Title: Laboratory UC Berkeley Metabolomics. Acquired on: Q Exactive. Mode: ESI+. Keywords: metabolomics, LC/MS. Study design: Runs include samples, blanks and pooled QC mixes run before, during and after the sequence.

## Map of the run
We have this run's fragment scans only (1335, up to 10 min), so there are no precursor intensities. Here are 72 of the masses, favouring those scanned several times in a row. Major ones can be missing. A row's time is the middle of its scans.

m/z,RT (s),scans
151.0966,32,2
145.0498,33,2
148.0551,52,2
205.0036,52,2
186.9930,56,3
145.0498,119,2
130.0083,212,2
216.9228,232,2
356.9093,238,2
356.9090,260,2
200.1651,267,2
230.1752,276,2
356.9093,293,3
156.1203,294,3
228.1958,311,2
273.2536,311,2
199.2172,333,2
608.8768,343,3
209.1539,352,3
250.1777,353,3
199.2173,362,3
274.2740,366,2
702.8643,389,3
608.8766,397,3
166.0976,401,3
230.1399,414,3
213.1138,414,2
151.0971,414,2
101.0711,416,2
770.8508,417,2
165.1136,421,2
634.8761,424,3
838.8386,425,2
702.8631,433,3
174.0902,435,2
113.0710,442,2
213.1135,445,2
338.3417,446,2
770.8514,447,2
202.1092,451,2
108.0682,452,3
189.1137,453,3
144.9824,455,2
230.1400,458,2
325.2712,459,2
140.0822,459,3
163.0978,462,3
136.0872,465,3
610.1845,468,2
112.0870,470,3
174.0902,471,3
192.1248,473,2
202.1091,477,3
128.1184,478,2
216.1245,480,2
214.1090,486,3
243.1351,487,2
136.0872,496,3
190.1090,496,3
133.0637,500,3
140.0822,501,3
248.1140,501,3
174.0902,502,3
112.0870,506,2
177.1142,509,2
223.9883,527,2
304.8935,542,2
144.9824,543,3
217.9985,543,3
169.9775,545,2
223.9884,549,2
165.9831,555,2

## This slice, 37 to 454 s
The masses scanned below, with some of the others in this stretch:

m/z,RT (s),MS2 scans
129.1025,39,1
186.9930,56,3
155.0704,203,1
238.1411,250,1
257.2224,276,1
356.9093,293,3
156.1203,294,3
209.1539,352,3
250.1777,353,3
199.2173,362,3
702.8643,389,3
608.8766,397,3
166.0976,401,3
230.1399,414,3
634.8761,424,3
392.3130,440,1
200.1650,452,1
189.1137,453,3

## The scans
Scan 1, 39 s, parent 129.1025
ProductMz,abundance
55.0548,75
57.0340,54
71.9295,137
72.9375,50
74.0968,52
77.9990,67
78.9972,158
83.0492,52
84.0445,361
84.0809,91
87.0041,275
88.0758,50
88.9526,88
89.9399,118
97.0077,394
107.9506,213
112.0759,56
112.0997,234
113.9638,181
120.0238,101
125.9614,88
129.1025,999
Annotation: Ion C6H13N2O+, likely [M+H]+ of C6H12N2O; structure open.

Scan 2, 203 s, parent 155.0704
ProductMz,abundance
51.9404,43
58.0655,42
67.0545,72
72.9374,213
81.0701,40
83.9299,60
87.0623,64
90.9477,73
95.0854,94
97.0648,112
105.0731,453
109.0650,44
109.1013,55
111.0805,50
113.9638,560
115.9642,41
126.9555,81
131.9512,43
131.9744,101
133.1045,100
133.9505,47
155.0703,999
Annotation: Tentative composition C8H11O3+. Much of the strong signal is not assigned to this ion.

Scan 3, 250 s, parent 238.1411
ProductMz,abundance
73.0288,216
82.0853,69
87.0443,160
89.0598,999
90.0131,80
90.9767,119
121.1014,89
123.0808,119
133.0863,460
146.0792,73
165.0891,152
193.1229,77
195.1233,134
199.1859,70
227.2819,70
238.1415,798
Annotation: Tentative composition C11H21NNaO3+.
Candidates for C11H21NO3 [M+Na]+, with the chance of each: Hexaminolevulinate, CCCCCCOC(=O)CCC(=O)CN 0.13; something else 0.87
Peaks: 238.1415 C11H21NNaO3+ (precursor); 165.0891 C8H14NaO2+ (loss of C3H7NO); 123.0808 C8H11O+; 121.1014 C9H13+; 87.0443 C4H7O2+; 73.0288 C3H5O2+

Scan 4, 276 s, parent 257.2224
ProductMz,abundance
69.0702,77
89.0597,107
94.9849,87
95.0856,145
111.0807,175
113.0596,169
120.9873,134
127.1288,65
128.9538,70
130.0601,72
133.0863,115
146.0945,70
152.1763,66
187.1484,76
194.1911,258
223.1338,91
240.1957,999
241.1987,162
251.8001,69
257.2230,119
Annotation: Tentative composition C14H29N2O2+.
Peaks: 257.2230 C14H29N2O2+ (precursor); 240.1957 C14H26NO2+ (loss of NH3); 194.1911 C13H24N+ (loss of CH5NO2); 113.0596 C6H9O2+; 111.0807 C7H11O+; 95.0856 C7H11+; 69.0702 C5H9+

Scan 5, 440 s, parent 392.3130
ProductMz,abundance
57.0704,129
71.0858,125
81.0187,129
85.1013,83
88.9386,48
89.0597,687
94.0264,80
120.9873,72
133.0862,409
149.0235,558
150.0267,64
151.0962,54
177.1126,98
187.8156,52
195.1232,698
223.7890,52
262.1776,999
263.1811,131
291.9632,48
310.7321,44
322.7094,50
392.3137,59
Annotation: Tentative composition C22H43NNaO3+.
Peaks: 392.3137 C22H43NNaO3+ (precursor); 262.1776 C14H25NNaO2+; 94.0264 C3H5NNaO+; 85.1013 C6H13+; 71.0858 C5H11+; 57.0704 C4H9+

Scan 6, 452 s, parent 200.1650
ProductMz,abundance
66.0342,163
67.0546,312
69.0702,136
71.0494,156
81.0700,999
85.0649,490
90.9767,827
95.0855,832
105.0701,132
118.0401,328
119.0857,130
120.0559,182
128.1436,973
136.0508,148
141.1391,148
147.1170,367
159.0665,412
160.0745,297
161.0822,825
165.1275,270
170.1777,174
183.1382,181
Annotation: Tentative composition C11H22NO2+.
Peaks: 183.1382 C11H19O2+ (loss of NH3); 165.1275 C11H17O+ (loss of H2O + NH3); 147.1170 C11H15+ (loss of 2 H2O + NH3); 119.0857 C9H11+; 105.0701 C8H9+; 95.0855 C7H11+; 85.0649 C5H9O+; 81.0700 C6H9+; 71.0494 C4H7O+; 69.0702 C5H9+; 67.0546 C5H7+

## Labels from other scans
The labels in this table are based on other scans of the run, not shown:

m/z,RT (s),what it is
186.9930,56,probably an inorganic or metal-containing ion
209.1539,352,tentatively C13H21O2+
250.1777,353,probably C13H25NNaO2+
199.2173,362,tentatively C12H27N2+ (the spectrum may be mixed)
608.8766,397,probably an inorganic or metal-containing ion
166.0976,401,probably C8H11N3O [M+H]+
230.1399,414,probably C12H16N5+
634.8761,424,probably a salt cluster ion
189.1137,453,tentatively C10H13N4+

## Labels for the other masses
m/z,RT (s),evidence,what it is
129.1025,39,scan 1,probably C6H12N2O [M+H]+
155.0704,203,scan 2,tentatively C8H11O3+ (the spectrum may be mixed)
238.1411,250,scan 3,tentatively C11H21NNaO3+
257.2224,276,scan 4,tentatively C14H29N2O2+
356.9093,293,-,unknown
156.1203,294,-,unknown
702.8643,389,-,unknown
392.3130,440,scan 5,tentatively C22H43NNaO3+
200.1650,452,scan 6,tentatively C11H22NO2+